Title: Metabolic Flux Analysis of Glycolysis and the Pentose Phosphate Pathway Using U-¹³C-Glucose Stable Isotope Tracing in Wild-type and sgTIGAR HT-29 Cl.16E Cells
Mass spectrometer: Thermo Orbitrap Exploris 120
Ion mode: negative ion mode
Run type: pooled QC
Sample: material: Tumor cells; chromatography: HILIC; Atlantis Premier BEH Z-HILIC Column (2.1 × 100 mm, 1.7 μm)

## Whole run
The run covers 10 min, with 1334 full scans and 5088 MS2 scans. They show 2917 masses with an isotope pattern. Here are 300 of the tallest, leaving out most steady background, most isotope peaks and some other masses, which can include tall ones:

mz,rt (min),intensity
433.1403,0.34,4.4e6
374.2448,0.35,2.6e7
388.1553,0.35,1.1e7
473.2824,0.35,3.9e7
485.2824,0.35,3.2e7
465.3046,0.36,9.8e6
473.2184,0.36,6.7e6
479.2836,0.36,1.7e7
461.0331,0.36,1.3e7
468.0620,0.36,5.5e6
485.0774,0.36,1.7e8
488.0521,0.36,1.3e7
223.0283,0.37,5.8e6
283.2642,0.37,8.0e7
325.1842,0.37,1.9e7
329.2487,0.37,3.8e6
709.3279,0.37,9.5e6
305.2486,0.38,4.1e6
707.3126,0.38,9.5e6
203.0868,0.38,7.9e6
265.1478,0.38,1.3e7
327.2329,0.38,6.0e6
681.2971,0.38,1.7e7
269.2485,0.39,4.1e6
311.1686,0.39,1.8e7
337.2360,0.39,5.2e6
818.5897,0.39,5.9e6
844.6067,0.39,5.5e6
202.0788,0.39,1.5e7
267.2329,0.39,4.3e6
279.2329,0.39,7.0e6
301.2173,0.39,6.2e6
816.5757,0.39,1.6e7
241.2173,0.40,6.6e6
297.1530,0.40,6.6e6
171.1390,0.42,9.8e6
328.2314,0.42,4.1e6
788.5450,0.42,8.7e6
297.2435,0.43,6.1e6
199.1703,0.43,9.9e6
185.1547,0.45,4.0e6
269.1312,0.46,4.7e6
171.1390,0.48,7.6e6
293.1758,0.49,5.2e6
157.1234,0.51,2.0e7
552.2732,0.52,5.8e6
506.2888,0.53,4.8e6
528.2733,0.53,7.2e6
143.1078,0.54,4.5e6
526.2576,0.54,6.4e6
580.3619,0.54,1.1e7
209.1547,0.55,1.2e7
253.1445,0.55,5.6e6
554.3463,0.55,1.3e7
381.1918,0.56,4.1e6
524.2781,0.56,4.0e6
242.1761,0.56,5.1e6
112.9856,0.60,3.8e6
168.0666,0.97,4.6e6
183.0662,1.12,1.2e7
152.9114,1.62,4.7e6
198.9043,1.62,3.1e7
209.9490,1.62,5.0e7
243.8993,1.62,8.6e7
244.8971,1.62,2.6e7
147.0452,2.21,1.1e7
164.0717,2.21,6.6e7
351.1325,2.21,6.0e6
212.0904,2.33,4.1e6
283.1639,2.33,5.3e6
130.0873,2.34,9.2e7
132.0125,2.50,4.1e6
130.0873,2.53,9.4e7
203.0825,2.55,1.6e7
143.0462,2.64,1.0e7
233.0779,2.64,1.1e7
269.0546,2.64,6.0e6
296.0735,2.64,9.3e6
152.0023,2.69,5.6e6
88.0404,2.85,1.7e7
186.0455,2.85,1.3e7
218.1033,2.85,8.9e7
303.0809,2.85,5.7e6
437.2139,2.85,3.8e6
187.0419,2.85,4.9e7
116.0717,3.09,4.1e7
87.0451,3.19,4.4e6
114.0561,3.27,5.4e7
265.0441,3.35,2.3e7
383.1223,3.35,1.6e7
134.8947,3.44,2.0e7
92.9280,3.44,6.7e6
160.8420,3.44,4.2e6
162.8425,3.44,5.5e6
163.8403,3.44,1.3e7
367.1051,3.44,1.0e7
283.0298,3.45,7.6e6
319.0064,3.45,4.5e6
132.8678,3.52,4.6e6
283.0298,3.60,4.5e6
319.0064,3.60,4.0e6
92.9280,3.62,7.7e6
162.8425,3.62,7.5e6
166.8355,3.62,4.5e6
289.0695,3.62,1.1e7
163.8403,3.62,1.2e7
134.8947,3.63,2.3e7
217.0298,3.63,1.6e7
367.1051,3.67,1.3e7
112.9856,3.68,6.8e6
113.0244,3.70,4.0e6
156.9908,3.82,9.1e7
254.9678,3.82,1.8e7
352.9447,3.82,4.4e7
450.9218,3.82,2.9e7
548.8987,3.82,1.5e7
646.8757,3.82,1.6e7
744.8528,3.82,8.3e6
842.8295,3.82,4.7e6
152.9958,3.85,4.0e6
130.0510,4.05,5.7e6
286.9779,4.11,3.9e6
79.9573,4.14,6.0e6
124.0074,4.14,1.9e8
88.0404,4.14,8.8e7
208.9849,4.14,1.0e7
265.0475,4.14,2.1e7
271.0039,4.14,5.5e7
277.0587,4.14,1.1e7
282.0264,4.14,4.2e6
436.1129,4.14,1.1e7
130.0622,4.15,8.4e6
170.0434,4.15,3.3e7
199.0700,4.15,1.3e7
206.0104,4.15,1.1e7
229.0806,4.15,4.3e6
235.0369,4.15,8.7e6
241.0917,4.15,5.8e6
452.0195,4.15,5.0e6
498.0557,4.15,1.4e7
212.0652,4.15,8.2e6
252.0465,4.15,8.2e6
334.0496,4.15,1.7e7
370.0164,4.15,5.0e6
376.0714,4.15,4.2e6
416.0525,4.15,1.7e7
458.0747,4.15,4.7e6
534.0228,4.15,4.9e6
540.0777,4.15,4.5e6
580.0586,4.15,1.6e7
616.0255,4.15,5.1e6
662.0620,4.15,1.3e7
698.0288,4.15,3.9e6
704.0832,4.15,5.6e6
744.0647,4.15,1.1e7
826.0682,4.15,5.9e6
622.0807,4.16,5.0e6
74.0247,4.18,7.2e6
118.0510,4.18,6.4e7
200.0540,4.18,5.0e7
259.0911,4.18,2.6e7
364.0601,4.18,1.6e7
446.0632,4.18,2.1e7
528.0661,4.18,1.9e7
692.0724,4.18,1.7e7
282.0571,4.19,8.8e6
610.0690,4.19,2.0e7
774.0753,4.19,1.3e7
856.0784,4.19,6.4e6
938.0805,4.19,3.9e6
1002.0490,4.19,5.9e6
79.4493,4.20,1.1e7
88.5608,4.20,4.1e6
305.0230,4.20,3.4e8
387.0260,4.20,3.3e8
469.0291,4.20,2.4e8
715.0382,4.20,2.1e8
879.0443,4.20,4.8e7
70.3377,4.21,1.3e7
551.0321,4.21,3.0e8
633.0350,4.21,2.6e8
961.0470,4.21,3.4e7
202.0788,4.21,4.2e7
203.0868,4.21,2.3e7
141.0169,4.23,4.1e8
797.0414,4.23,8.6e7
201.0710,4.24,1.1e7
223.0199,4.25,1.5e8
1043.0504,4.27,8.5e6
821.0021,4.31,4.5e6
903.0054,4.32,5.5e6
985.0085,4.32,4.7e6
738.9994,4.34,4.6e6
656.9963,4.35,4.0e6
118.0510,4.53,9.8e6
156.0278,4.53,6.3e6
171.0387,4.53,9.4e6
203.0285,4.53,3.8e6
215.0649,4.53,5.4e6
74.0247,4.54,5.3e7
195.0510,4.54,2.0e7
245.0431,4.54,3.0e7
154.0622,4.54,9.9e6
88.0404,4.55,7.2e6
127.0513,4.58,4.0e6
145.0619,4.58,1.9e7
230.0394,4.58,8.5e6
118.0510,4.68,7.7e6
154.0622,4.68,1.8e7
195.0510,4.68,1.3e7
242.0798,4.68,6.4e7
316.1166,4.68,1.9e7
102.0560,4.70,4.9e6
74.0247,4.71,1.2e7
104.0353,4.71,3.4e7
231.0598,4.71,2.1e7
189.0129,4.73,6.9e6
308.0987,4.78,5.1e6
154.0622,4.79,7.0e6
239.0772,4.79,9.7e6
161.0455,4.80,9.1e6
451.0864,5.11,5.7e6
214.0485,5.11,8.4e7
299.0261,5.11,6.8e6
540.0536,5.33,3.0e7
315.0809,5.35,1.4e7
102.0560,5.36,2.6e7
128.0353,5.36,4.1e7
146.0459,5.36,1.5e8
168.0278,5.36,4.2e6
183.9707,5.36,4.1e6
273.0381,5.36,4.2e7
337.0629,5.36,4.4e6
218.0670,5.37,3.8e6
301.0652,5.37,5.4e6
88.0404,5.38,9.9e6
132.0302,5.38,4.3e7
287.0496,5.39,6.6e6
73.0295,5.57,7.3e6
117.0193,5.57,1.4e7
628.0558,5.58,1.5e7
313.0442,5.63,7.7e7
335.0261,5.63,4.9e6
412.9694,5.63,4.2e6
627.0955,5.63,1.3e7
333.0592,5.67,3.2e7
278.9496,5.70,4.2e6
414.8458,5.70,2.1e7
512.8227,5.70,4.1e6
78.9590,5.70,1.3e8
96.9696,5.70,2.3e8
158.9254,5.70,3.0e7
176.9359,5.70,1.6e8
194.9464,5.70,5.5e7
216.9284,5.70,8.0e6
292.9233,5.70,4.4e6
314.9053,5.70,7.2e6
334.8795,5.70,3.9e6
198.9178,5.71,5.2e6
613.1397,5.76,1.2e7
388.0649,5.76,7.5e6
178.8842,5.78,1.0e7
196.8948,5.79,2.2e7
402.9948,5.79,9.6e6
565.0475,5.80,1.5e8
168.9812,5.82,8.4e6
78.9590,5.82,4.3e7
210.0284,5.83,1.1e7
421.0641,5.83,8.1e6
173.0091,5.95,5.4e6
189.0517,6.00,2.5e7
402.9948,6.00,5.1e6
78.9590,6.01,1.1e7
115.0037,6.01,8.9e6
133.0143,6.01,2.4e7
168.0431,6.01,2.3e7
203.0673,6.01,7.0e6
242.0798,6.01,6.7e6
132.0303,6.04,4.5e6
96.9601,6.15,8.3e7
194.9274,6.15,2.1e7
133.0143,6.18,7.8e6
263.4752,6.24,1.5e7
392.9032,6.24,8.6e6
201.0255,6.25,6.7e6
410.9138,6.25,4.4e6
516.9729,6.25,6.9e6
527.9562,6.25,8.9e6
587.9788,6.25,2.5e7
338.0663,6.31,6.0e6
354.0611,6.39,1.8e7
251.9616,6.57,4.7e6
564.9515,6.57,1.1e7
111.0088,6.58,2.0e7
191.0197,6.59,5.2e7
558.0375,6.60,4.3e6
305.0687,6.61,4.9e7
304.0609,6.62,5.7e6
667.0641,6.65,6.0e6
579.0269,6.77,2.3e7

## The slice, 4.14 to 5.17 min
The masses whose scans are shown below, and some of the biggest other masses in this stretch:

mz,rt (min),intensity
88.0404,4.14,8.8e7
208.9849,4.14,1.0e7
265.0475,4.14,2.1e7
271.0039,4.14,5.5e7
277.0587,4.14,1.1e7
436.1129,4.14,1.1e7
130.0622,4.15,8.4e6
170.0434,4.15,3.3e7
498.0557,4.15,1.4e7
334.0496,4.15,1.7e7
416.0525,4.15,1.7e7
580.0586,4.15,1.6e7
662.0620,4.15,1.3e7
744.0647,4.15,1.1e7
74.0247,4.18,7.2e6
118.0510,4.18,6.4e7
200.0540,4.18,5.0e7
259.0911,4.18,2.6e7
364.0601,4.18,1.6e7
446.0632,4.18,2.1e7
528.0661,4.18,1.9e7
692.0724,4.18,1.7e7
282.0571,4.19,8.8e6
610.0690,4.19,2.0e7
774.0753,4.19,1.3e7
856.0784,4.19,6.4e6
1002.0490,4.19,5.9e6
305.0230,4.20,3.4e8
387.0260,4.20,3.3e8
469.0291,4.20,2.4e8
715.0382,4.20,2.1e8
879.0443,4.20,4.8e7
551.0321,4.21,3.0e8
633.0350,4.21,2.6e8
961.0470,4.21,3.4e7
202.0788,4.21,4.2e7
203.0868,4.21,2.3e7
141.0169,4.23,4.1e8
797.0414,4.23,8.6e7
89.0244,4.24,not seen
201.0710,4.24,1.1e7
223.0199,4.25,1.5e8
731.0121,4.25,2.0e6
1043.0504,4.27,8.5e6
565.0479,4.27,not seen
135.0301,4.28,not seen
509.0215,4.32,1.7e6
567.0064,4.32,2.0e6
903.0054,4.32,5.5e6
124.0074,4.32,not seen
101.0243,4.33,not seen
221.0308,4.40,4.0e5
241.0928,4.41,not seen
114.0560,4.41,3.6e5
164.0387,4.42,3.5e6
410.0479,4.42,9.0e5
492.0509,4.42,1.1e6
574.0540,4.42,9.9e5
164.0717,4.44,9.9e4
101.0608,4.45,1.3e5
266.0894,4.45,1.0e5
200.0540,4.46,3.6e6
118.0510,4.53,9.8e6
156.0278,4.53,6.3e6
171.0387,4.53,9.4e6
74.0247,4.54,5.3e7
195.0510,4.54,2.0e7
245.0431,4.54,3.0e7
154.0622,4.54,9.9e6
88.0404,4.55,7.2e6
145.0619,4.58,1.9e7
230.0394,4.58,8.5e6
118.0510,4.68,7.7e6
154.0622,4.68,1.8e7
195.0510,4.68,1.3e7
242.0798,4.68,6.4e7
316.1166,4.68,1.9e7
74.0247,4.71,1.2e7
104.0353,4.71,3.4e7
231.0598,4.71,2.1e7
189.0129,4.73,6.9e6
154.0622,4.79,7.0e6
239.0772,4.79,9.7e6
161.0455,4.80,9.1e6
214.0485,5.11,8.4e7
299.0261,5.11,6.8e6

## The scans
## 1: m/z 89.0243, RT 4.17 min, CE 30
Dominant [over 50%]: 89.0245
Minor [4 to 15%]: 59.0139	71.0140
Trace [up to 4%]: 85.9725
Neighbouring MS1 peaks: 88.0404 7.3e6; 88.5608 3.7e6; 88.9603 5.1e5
Likely formula C3H6O3 ([M-H]-, ion C3H5O3-).
Fragment ions: 59.0139: C2H3O2- loss of CH2O; 71.0140: C3H3O2- loss of H2O; 89.0245: C3H5O3- precursor
Ranked candidates for C3H6O3 [M-H]-: cyclopropane-1,1,2-triol, OC1CC1(O)O, p=0.28; Dihydroxyacetone, O=C(CO)CO, p=0.11; 1,1-dihydroxypropan-2-one, CC(=O)C(O)O, p=0.09; something else, p=0.52

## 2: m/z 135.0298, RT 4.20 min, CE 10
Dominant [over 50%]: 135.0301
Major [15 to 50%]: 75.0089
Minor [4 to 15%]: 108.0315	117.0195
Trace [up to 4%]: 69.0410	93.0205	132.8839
Composition C4H7O5-; not identified further.
Fragment ions: 75.0089: C2H3O3- loss of C2H4O2; 117.0195: C4H5O4- loss of H2O; 135.0301: C4H7O5- precursor

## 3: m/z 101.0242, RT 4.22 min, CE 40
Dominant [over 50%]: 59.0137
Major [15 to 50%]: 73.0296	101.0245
Composition C4H5O3-; not identified further.
Fragment ions: 59.0137: C2H3O2- loss of C2H2O; 73.0296: C3H5O2- loss of CO; 101.0245: C4H5O3- precursor

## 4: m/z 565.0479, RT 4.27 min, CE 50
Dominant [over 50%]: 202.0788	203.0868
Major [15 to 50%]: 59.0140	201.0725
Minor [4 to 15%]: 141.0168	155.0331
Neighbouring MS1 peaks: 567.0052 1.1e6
Likely formula C15H24N2O17P2 ([M-H]-, ion C15H23N2O17P2-). Class: Pyrimidine nucleotides.
Fragment ions: 59.0140: C2H3O2-

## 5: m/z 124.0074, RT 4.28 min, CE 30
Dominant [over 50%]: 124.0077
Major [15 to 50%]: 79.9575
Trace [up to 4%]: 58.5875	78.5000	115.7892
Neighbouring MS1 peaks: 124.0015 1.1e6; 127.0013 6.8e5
Likely Taurine, NCCS(=O)(=O)O (C2H7NO3S, [M-H]-). A better scan would help confirm this.
Ranked candidates for C2H7NO3S [M-H]-: Taurine, NCCS(=O)(=O)O, p=0.86; dimethylsulfamic acid, CN(C)S(=O)(=O)O, p=0.03; something else, p=0.11

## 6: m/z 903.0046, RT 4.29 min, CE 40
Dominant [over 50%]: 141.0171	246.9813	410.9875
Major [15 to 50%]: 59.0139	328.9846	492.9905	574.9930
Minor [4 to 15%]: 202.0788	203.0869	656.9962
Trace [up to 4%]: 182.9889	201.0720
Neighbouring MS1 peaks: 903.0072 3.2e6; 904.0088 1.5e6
Reads as salt cluster ion (C20H33O24Na9K-).

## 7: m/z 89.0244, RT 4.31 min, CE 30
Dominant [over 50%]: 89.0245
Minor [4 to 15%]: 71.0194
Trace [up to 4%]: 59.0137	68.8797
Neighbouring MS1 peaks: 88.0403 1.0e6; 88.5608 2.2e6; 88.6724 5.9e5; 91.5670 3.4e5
Likely formula C3H6O3 ([M-H]-, ion C3H5O3-).

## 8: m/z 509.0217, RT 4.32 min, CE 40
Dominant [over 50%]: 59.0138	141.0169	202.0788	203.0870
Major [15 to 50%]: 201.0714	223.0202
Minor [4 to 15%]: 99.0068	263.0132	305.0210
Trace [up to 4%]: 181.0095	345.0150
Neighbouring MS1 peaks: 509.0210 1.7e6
Reads as copper adduct ion (CuC15H18N4O12-).

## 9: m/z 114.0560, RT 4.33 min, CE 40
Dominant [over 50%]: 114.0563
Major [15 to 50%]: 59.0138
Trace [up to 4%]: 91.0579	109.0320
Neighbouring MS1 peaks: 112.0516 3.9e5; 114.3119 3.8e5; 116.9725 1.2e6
Composition C5H8NO2-; not identified further.
Fragment ions: 59.0138: C2H3O2- loss of C3H5N; 114.0563: C5H8NO2- precursor

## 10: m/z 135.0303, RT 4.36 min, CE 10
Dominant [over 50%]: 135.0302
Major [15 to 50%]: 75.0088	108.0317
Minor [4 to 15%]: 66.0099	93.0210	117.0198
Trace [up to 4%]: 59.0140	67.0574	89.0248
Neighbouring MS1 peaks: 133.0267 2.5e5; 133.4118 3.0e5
Composition C4H7O5-; not identified further.

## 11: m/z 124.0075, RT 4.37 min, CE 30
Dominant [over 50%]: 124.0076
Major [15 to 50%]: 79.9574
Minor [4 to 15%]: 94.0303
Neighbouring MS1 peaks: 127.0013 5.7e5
[M-H]- of C2H7NO3S: Taurine, NCCS(=O)(=O)O. Class: Organic sulfonic acids and derivatives.
Ranked candidates for C2H7NO3S [M-H]-: Taurine, NCCS(=O)(=O)O, p=0.93; dimethylsulfamic acid, CN(C)S(=O)(=O)O, p=0.04; something else, p=0.03

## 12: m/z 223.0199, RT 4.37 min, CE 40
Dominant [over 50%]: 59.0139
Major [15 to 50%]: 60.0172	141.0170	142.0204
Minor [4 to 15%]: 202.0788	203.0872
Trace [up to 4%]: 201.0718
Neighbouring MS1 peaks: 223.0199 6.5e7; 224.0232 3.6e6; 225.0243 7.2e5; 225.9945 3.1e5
Reads as salt cluster ion (C6H9O6Na2-).

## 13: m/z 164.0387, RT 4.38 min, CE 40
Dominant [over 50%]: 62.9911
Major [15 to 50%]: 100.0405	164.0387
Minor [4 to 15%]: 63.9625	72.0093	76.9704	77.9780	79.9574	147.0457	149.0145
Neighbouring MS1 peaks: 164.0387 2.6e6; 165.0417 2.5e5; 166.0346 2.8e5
Level 3: C5H11NO3S | [M-H]- | Methionine sulfoxide or isomer | C[S+]([O-])CCC(N)C(=O)O. Class: Organic acids and derivatives > Carboxylic acids and derivatives.
Fragment ions: 62.9911: CH3OS-; 72.0093: C2H2NO2- loss of C3H8OS; 76.9704: CHO2S- loss of C4H9NO; 100.0405: C4H6NO2- loss of CH4OS; 164.0387: C5H10NO3S- precursor

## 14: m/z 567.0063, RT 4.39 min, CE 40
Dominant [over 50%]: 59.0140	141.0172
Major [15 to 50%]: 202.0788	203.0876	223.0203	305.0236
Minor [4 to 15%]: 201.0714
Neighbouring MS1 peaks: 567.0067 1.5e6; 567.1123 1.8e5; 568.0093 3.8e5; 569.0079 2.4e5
Reads as salt cluster ion (C14H21O14Na5K-).

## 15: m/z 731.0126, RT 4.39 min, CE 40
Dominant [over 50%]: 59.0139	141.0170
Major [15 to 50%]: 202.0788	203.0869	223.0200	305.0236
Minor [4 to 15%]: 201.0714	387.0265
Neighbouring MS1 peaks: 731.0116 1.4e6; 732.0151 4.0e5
Reads as salt cluster ion (C16H27O20PNa7-).

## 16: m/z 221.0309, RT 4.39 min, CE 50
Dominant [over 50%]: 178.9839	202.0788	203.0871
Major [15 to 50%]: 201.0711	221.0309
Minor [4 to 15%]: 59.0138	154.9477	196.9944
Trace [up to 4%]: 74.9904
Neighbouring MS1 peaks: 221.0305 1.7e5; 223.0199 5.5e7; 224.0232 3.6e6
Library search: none. No confident formula. Losses from the precursor: C3H6 to 178.9839. Small ions: 59.0138 C2H3O2-.

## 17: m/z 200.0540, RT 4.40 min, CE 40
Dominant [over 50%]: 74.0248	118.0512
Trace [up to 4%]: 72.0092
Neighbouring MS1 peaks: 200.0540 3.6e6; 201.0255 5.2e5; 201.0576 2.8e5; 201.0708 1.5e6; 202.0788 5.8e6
Likely formula C6H13NO5 ([M+Na-2H]-, ion C6H11NNaO5-). Another ion of the same compound would help confirm this.
Fragment ions: 74.0248: C2H4NO2-; 118.0512: C4H8NO3- loss of C2H3NaO2

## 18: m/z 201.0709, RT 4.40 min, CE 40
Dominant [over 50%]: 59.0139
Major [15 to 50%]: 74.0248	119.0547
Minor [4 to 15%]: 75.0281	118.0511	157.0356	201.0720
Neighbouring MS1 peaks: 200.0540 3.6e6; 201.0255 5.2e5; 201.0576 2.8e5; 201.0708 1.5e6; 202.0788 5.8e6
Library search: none. No confident formula. Small ions: 74.0248 C2H4NO2-, 59.0139 C2H3O2-. Commonly read as 74.0248 (glycinate), though other structures fit.

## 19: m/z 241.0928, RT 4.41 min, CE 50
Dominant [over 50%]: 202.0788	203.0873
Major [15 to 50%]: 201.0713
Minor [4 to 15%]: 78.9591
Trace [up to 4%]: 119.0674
Ion formula probably C8H17O8-. Another ion of the same compound would help confirm this. Much of the strong signal is not assigned to this ion.

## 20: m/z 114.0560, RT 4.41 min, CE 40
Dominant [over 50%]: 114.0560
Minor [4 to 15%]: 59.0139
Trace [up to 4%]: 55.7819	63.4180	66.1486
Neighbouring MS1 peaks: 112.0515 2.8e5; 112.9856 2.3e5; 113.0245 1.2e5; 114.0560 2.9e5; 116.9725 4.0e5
Composition C5H8NO2-; not identified further. A better scan would help confirm this.
Fragment ions: 59.0139: C2H3O2- loss of C3H5N; 114.0560: C5H8NO2- precursor

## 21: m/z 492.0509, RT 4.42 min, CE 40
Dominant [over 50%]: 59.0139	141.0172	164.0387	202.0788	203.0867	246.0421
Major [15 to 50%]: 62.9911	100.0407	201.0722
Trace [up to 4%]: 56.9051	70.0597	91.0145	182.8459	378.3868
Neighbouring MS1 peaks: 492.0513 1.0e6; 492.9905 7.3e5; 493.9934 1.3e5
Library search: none. No confident formula. Small ions: 100.0407 C4H6NO2-, 59.0139 C2H3O2-.

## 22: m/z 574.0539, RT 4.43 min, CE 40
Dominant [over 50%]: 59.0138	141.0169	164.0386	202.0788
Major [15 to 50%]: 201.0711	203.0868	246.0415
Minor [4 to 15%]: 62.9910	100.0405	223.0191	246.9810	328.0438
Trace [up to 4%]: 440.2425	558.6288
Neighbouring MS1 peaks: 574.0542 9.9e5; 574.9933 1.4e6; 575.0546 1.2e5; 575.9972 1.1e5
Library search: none. No confident formula. Small ions: 100.0405 C4H6NO2-, 59.0138 C2H3O2-.

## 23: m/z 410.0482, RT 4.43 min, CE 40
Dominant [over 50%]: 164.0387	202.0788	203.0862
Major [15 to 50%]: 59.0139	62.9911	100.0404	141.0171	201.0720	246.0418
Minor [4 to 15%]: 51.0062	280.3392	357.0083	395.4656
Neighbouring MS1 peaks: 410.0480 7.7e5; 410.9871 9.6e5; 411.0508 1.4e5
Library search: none. No confident formula. Small ions: 100.0404 C4H6NO2-, 59.0139 C2H3O2-.

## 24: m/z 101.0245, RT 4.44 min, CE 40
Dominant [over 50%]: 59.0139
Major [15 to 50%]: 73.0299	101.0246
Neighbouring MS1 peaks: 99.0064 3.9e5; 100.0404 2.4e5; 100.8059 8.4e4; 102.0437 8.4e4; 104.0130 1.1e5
Composition C4H5O3-; not identified further.
Fragment ions: 59.0139: C2H3O2- loss of C2H2O; 73.0299: C3H5O2- loss of CO; 101.0246: C4H5O3- precursor

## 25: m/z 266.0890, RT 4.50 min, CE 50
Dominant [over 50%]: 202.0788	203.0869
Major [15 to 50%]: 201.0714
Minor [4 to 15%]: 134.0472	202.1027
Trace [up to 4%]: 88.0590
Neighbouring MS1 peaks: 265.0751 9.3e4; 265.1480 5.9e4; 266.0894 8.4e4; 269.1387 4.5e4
Ion formula probably C10H12N5O4-. Much of the strong signal is not assigned to this ion.

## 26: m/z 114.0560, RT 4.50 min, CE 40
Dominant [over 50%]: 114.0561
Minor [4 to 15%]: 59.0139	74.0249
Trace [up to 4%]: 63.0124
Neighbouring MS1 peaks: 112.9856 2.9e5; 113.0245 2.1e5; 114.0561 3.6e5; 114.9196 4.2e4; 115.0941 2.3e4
Composition C5H8NO2-; not identified further.
Fragment ions: 59.0139: C2H3O2- loss of C3H5N; 63.0124: C4HN-•; 74.0249: C2H4NO2- loss of C3H4; 114.0561: C5H8NO2- precursor

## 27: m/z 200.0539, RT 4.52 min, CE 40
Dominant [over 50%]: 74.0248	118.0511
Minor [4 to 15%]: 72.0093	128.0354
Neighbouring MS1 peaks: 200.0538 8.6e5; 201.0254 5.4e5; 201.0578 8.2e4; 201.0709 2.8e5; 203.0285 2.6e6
Composition C6H11NNaO5-; not identified further. Another ion of the same compound would help confirm this.
Fragment ions: 72.0093: C2H2NO2-; 74.0248: C2H4NO2-; 118.0511: C4H8NO3- loss of C2H3NaO2; 128.0354: C5H6NO3-

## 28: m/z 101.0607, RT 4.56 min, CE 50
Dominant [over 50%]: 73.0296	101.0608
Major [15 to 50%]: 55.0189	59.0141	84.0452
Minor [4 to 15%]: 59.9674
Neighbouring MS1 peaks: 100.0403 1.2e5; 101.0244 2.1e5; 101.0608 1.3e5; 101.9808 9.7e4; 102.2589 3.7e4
Likely formula C5H10O2 ([M-H]-, ion C5H9O2-). The spectrum may be mixed.
Fragment ions: 55.0189: C3H3O- loss of C2H6O; 59.0141: C2H3O2- loss of C3H6; 73.0296: C3H5O2- loss of C2H4; 101.0608: C5H9O2- precursor
Ranked candidates for C5H10O2 [M-H]-: 2-methylcyclobutane-1,1-diol, CC1CCC1(O)O, p=0.37; Ethyl propionate, CCOC(=O)CC, p=0.06; something else, p=0.57

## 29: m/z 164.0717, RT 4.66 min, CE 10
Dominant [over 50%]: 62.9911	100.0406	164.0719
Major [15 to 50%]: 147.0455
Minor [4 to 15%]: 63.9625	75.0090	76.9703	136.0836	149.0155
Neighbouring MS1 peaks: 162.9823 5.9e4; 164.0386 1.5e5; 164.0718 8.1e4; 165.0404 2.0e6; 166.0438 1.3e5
Composition C9H10NO2-; not identified further. The spectrum may be mixed.

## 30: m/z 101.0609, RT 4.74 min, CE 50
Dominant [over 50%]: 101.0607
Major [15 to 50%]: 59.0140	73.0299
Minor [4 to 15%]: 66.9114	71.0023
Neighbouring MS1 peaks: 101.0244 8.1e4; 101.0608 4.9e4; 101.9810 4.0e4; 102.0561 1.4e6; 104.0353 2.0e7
Likely formula C5H10O2 ([M-H]-, ion C5H9O2-).
Fragment ions: 59.0140: C2H3O2- loss of C3H6; 73.0299: C3H5O2- loss of C2H4; 101.0607: C5H9O2- precursor
Ranked candidates for C5H10O2 [M-H]-: Pivalic acid, CC(C)(C)C(=O)O, p=0.17; 2-methylbutanoate, CCC(C)C(=O)O, p=0.11; Ethyl propionate, CCOC(=O)CC, p=0.07; isovalerate, CC(C)CC(=O)O, p=0.07; something else, p=0.58

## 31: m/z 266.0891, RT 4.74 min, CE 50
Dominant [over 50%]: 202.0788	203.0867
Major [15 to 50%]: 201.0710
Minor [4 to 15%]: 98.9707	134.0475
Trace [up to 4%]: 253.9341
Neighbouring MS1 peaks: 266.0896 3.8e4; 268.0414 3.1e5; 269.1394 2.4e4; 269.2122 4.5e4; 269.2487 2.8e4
Ion formula probably C10H12N5O4-. Much of the strong signal is not assigned to this ion.

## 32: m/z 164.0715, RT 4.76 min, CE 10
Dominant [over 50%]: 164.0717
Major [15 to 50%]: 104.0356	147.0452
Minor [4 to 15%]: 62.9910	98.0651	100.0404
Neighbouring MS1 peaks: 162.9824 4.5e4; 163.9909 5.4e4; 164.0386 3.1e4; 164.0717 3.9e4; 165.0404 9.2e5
Composition C9H10NO2-; not identified further. The spectrum may be mixed.

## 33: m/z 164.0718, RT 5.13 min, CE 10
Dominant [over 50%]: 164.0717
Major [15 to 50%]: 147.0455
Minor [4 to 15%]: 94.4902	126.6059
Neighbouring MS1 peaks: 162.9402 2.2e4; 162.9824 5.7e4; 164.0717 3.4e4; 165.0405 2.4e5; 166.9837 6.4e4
Likely formula C9H11NO2 ([M-H]-, ion C9H10NO2-). A better scan would help confirm this.
Fragment ions: 147.0455: C9H7O2- loss of NH3; 164.0717: C9H10NO2- precursor
Ranked candidates for C9H11NO2 [M-H]-: Phenylalanine, NC(Cc1ccccc1)C(=O)O, p=0.37; something else, p=0.63

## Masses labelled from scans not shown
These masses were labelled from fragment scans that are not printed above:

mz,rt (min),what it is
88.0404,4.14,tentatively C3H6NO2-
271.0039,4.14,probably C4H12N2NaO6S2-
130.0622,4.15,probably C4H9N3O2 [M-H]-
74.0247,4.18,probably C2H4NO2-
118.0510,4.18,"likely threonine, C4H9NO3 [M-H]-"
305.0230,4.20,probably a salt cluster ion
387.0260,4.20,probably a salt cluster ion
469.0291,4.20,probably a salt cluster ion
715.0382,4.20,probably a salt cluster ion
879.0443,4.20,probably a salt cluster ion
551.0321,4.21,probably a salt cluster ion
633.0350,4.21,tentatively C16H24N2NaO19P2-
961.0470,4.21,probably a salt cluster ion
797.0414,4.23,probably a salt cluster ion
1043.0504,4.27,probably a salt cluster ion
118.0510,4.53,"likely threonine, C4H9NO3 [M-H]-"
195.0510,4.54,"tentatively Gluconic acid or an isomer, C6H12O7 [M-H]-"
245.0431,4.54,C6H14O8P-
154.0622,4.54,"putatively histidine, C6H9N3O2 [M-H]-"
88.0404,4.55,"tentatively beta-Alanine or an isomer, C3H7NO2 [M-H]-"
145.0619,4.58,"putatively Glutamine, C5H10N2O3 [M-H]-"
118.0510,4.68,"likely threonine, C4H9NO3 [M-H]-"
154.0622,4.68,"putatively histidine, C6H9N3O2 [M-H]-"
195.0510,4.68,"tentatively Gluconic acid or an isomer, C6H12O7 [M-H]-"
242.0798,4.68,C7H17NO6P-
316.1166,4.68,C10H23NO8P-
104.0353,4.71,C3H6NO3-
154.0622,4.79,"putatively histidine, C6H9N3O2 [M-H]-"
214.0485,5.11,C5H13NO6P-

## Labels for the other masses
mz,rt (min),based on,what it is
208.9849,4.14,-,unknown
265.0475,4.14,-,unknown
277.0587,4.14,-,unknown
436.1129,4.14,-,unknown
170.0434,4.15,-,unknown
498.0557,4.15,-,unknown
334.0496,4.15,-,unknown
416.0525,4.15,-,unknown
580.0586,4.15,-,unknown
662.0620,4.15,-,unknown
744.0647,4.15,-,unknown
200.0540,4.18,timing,probably [M-H+CH3COONa]- of the molecule that gives 118.0510 (likely threonine)
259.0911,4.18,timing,probably [2M+Na-2H]- of the molecule that gives 118.0510 (likely threonine)
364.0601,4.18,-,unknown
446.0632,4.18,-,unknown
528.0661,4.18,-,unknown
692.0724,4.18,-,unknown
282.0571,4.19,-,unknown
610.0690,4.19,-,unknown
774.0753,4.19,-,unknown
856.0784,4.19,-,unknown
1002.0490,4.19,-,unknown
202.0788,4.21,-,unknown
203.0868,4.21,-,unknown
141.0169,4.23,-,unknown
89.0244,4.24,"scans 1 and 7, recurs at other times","probably C3H6O3 [M-H]- (not in the survey scan, so doubtful) (perhaps background, or a peak's tail)"
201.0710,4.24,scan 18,unknown
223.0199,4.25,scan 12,probably a salt cluster ion
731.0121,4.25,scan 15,probably a salt cluster ion
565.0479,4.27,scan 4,"probably C15H24N2O17P2 [M-H]- (not in the survey scan, so doubtful)"
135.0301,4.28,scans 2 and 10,"C4H7O5- (not in the survey scan, so doubtful)"
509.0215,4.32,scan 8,probably a copper adduct ion
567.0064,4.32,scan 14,probably a salt cluster ion
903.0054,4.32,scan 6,probably a salt cluster ion
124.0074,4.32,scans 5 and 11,"likely Taurine, C2H7NO3S [M-H]- (not in the survey scan, so doubtful)"
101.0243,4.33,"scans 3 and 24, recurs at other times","C4H5O3- (not in the survey scan, so doubtful) (perhaps background, or a peak's tail)"
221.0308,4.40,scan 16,unknown
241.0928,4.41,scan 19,"tentatively C8H17O8- (the spectrum may be mixed) (not in the survey scan, so doubtful)"
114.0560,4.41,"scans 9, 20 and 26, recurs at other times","C5H8NO2- (perhaps background, or a peak's tail)"
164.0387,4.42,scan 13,"tentatively Methionine sulfoxide or an isomer, C5H11NO3S [M-H]-"
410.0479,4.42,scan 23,unknown
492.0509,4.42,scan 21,unknown
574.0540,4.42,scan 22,unknown
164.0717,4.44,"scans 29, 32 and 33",probably C9H11NO2 [M-H]-
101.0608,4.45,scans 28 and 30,probably C5H10O2 [M-H]- (the spectrum may be mixed)
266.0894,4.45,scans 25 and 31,tentatively C10H12N5O4- (the spectrum may be mixed)
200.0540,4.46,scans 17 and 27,probably C6H13NO5 [M+Na-2H]-
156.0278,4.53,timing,probably [M-H+HCOONa]- of the molecule that gives 88.0404 (tentatively beta-Alanine or an isomer)
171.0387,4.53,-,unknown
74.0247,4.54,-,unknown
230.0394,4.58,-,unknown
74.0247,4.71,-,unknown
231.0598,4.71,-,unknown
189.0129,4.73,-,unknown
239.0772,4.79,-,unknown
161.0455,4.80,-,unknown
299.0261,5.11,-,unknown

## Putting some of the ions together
- At 4.18 min, 3 masses probably come from one molecule, likely threonine (C4H9NO3): 118.0510 [M-H]-, 200.0540 [M-H+CH3COONa]- and 259.0911 [2M+Na-2H]-.
- At 4.55 min, 2 masses probably come from one molecule, tentatively beta-Alanine or an isomer (C3H7NO2): 88.0404 [M-H]- and 156.0278 [M-H+HCOONa]-.